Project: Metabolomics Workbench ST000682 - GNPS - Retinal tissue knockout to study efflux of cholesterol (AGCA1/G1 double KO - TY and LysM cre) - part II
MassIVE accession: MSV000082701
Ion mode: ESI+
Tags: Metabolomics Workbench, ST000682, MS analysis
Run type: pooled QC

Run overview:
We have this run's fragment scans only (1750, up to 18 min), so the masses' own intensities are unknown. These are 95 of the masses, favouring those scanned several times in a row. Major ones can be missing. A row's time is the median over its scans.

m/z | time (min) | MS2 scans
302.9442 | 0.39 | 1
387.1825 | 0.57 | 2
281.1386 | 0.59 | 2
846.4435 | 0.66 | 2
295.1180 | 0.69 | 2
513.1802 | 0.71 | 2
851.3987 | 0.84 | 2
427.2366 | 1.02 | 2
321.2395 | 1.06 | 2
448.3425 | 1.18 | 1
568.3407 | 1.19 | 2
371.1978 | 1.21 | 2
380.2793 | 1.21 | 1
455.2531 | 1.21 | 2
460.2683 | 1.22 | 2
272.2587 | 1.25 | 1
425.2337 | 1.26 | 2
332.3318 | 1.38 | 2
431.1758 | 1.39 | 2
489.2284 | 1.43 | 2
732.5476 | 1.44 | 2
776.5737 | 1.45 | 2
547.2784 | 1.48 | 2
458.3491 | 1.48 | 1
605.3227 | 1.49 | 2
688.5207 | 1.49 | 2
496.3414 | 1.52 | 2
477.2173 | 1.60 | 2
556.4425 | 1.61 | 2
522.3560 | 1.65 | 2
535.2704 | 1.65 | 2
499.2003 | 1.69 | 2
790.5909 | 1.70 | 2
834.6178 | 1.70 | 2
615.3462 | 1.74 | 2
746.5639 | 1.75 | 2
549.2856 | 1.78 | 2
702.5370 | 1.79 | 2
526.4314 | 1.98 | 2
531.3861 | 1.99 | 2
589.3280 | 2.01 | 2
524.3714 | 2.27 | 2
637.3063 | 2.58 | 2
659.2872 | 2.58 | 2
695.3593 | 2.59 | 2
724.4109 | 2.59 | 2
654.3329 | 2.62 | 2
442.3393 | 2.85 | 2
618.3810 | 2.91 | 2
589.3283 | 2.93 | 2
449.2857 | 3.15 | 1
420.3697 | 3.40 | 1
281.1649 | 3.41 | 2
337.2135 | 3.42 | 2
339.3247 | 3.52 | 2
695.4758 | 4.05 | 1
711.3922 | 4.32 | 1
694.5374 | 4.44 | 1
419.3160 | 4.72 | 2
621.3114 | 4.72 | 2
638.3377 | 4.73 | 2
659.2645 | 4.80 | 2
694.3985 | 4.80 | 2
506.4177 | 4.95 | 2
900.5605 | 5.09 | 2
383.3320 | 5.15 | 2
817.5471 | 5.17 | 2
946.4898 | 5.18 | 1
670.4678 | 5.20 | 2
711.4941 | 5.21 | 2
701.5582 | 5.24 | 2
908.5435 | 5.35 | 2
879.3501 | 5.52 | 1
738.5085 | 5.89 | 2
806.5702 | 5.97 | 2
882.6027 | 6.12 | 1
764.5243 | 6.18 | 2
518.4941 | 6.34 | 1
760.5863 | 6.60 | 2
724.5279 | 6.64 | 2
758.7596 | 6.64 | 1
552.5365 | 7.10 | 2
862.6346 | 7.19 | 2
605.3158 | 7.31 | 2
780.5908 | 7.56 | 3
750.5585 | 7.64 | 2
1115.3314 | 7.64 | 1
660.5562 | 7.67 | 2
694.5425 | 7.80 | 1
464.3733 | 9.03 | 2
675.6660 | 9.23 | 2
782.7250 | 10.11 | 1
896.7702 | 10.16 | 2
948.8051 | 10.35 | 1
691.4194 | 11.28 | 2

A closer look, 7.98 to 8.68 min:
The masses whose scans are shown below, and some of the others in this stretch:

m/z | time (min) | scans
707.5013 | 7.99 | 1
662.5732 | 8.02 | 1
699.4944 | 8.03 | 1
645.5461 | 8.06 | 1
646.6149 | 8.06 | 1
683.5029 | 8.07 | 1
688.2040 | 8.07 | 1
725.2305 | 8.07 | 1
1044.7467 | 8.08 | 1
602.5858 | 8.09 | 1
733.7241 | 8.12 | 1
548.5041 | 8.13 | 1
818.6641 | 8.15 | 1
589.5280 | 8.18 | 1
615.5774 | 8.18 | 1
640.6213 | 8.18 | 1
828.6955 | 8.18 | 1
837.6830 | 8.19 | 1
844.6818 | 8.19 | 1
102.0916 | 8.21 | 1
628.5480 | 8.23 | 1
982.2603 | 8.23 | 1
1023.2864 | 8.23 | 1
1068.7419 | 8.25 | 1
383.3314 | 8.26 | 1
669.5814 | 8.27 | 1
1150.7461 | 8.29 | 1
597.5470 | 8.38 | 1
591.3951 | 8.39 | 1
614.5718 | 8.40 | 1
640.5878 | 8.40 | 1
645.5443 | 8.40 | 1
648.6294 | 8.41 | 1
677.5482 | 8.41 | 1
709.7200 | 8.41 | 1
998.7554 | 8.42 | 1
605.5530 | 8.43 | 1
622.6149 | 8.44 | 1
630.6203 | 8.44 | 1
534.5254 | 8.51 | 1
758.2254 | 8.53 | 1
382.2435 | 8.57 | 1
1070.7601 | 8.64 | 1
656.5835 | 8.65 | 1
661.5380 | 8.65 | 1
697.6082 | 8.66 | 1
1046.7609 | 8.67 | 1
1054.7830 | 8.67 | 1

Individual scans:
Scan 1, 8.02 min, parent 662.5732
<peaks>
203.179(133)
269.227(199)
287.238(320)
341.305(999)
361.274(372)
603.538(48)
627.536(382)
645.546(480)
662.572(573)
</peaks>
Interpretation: Lipid: DG 18:0_20:4 (C41H72O5, [M+NH4]+). Double-bond positions are not determined.
Assigned peaks: 203.179 = C15H23+; 269.227 = C20H29+; 287.238 = C20H31O+; 341.305 = C21H41O3+; 361.274 = C23H37O3+; 603.538 = C39H71O4+; 627.536 = C41H71O4+; 645.546 = C41H73O5+; 662.572 = precursor

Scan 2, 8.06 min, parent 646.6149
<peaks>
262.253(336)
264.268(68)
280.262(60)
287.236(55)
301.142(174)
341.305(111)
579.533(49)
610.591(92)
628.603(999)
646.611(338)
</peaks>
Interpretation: Composition C42H80NO3+; not identified further. Likely class: Sphingolipids.
Assigned peaks: 262.253 = C18H32N+; 264.268 = C18H34N+; 280.262 = C18H34NO+; 287.236 = C20H31O+; 341.305 = C21H41O3+; 610.591 = C42H76NO+; 628.603 = C42H78NO2+; 646.611 = precursor

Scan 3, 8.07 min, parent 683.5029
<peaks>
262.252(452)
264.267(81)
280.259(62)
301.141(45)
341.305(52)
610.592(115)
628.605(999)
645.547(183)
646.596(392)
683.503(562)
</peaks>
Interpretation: Appears at about the same time as scan 1, and the two masses fit one molecule, C41H72O5, as [M+NH4]+ there and [M+K]+ here. That would make the ion C41H72KO5+.

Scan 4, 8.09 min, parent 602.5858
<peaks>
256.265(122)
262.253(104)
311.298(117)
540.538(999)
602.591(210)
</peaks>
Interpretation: Composition C40H76NO2+; not identified further. This scan alone may not settle the call. Much of the strong signal is not assigned to this ion.

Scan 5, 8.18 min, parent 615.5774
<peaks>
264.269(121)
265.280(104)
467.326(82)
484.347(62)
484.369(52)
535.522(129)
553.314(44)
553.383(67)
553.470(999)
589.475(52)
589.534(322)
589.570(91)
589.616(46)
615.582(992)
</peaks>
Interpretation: Ion formula probably C38H76N2NaO2+. This ion alone may not settle the call. Much of the strong signal is not assigned to this ion.

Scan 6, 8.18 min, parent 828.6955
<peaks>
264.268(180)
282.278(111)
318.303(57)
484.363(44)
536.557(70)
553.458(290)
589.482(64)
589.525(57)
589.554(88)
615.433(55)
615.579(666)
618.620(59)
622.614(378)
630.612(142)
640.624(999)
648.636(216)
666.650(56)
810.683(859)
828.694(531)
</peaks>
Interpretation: Likely the lipid HexCer 42:1;O3 (C48H93NO9, [M+H]+).
Assigned peaks: 264.268 = C18H34N+; 282.278 = C18H36NO+; 484.363 = C27H50NO6+; 589.554 = C39H73O3+; 618.620 = C41H80NO2+; 622.614 = C40H80NO3+; 630.612 = C46H78+•; 640.624 = C40H82NO4+; 810.683 = C48H92NO8+; 828.694 = precursor

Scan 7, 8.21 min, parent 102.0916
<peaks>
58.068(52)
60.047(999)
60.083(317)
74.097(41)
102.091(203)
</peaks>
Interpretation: Ion formula probably C5H12NO+.

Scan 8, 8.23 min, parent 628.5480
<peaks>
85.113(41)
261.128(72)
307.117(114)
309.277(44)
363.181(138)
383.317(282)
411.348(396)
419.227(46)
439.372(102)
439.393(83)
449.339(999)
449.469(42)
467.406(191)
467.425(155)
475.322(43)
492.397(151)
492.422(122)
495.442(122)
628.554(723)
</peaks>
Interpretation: Ion formula probably C37H74NO6+. This scan alone may not settle the call.

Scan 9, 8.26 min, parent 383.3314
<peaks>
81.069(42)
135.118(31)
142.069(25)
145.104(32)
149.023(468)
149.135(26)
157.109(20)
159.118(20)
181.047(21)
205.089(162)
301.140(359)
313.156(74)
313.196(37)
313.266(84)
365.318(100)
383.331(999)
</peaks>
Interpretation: Ion formula probably C27H43O+. May be an in-source fragment.

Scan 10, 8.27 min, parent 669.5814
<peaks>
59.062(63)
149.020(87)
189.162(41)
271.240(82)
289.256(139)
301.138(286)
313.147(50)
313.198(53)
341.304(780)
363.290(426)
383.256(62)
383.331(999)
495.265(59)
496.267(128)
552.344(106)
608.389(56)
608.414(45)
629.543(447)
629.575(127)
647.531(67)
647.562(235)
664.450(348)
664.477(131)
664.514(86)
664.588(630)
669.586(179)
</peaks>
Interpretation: Ion formula probably C44H77O4+.

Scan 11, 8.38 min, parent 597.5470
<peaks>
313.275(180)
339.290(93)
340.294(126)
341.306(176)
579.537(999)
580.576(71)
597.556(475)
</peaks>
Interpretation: Ion C37H73O5+, likely [M+H]+ of C37H72O5; structure open. Likely class: Glycerolipids.
Assigned peaks: 313.275 = C19H37O3+; 339.290 = C21H39O3+; 341.306 = C21H41O3+; 579.537 = C37H71O4+

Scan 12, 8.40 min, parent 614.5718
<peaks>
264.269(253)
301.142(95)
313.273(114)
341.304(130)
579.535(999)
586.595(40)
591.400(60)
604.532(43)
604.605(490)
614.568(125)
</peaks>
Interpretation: Elutes with scan 11, and together they fit one molecule, C37H72O5, as [M+H]+ there and [M+NH4]+ here. The ion is then C37H76NO5+.
Assigned peaks: 264.269 = C18H34N+; 313.273 = C19H37O3+; 341.304 = C21H41O3+; 579.535 = C37H71O4+; 614.568 = precursor

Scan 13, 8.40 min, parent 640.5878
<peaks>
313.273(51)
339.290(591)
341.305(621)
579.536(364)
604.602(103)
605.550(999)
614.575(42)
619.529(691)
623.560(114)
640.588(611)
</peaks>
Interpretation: Fragments are those of a diacylglycerol. Mass fits DG 18:0_18:1, C39H74O5, as [M+NH4]+. Chain lengths come from the fragments; sn-positions and double-bond positions are open.
Assigned peaks: 313.273 = C19H37O3+; 339.290 = C21H39O3+; 341.305 = C21H41O3+; 579.536 = C37H71O4+; 605.550 = C39H73O4+; 614.575 = C37H76NO5+; 623.560 = C39H75O5+; 640.588 = precursor

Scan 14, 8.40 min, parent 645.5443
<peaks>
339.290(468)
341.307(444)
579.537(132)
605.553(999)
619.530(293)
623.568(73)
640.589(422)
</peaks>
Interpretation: Comes out with scan 13, and the two masses fit one molecule, C39H74O5, as [M+NH4]+ there and [M+Na]+ here. So this ion is probably C39H74NaO5+.
Assigned peaks: 339.290 = C21H39O3+; 341.307 = C21H41O3+; 579.537 = C37H71O4+; 605.553 = C39H73O4+

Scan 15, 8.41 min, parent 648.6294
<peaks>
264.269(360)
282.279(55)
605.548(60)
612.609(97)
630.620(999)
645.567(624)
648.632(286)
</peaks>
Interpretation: Lipid: Cer 18:1;O2/24:1 (C42H81NO3, [M+H]+). Double-bond positions are not determined.
Assigned peaks: 264.269 = C18H34N+; 282.279 = C18H36NO+; 612.609 = C42H78NO+; 630.620 = C42H80NO2+; 648.632 = precursor

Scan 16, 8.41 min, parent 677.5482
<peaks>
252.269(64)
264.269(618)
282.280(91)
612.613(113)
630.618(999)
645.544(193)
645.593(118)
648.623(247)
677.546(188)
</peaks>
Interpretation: Reads as inorganic or metal-containing ion. This scan alone may not settle the call.

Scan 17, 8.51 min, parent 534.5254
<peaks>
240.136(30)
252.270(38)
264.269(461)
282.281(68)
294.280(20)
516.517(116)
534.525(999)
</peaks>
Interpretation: Fragments are those of a ceramide. Mass fits Cer 18:1;O2/17:0, C35H69NO3, as [M+H-H2O]+. Double-bond positions are not determined.
Assigned peaks: 252.270 = C17H34N+; 264.269 = C18H34N+; 294.280 = C19H36NO+; 534.525 = precursor

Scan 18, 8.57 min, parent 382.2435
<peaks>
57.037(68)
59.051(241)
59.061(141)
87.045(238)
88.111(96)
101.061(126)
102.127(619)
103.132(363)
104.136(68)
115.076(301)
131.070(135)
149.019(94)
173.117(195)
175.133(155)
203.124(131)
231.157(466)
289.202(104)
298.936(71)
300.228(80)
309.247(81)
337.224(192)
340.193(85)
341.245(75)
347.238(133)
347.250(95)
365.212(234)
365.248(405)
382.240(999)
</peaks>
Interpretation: Low-mass fragments fit 115.076 C6H11O2+, 102.127 C6H16N+, 88.111 C5H14N+.

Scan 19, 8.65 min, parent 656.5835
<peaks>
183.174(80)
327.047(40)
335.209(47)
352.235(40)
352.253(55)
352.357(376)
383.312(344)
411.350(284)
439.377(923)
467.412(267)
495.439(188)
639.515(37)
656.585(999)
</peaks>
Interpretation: Ion formula probably C39H78NO6+. This scan alone may not settle the call.
Assigned peaks: 183.174 = C12H23O+; 352.357 = C23H46NO+; 439.377 = C27H51O4+; 495.439 = C31H59O4+; 656.585 = precursor

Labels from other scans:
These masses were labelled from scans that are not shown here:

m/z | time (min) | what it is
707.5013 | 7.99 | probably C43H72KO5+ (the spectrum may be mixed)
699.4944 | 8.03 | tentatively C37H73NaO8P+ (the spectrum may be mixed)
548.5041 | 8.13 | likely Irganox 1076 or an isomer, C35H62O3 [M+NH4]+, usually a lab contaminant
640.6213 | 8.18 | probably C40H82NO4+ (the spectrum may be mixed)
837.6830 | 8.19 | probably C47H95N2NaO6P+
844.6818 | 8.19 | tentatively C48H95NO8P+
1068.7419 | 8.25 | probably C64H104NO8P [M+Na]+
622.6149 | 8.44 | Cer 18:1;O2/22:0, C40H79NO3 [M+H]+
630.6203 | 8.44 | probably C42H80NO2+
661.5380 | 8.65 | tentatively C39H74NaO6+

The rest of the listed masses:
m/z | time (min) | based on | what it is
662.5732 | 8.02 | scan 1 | DG 18:0_20:4, C41H72O5 [M+NH4]+
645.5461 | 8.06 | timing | probably [M+H]+ of the molecule that gives 662.5732 (DG 18:0_20:4)
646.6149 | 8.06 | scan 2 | C42H80NO3+
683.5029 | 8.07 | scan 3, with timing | probably [M+K]+ of the molecule that gives 662.5732 (DG 18:0_20:4)
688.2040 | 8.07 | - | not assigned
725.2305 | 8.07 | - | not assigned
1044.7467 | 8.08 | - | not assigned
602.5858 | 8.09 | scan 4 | probably C40H76NO2+ (the spectrum may be mixed)
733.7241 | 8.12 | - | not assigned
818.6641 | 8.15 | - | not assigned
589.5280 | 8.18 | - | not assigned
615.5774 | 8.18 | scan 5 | tentatively C38H76N2NaO2+ (the spectrum may be mixed)
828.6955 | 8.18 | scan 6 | likely HexCer 42:1;O3, C48H93NO9 [M+H]+
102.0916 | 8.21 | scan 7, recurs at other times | tentatively C5H12NO+ (perhaps background, or a peak's tail)
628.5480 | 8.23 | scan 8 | tentatively C37H74NO6+
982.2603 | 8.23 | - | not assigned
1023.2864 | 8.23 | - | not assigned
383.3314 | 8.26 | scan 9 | tentatively C27H43O+
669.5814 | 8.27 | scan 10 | tentatively C44H77O4+
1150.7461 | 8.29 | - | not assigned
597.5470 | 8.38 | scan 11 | probably C37H72O5 [M+H]+
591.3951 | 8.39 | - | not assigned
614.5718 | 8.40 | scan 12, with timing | probably [M+NH4]+ of the molecule that gives 597.5470 (C37H72O5)
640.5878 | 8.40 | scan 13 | DG 18:0_18:1, C39H74O5 [M+NH4]+
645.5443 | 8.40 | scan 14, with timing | probably [M+Na]+ of the molecule that gives 640.5878 (DG 18:0_18:1)
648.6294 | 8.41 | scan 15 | Cer 18:1;O2/24:1, C42H81NO3 [M+H]+
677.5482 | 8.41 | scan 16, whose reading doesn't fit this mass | not assigned
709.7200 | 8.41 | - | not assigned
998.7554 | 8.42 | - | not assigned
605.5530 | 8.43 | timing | probably [M+H-H2O]+ of the molecule that gives 640.5878 (DG 18:0_18:1)
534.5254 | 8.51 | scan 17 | Cer 18:1;O2/17:0, C35H69NO3 [M+H-H2O]+
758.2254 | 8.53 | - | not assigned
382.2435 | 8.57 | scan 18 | not assigned
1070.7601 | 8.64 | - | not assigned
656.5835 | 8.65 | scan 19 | tentatively C39H78NO6+
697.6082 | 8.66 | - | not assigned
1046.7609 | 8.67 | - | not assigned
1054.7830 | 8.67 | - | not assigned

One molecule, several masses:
- At 8.02 min, 3 masses probably come from one molecule, DG 18:0_20:4 (C41H72O5): 662.5732 [M+NH4]+, 645.5461 [M+H]+ and 683.5029 [M+K]+.
- At 8.38 min, 2 masses probably come from one molecule, C37H72O5: 597.5470 [M+H]+ and 614.5718 [M+NH4]+.
- At 8.40 min, 3 masses probably come from one molecule, DG 18:0_18:1 (C39H74O5): 640.5878 [M+NH4]+, 645.5443 [M+Na]+ and 605.5530 [M+H-H2O]+.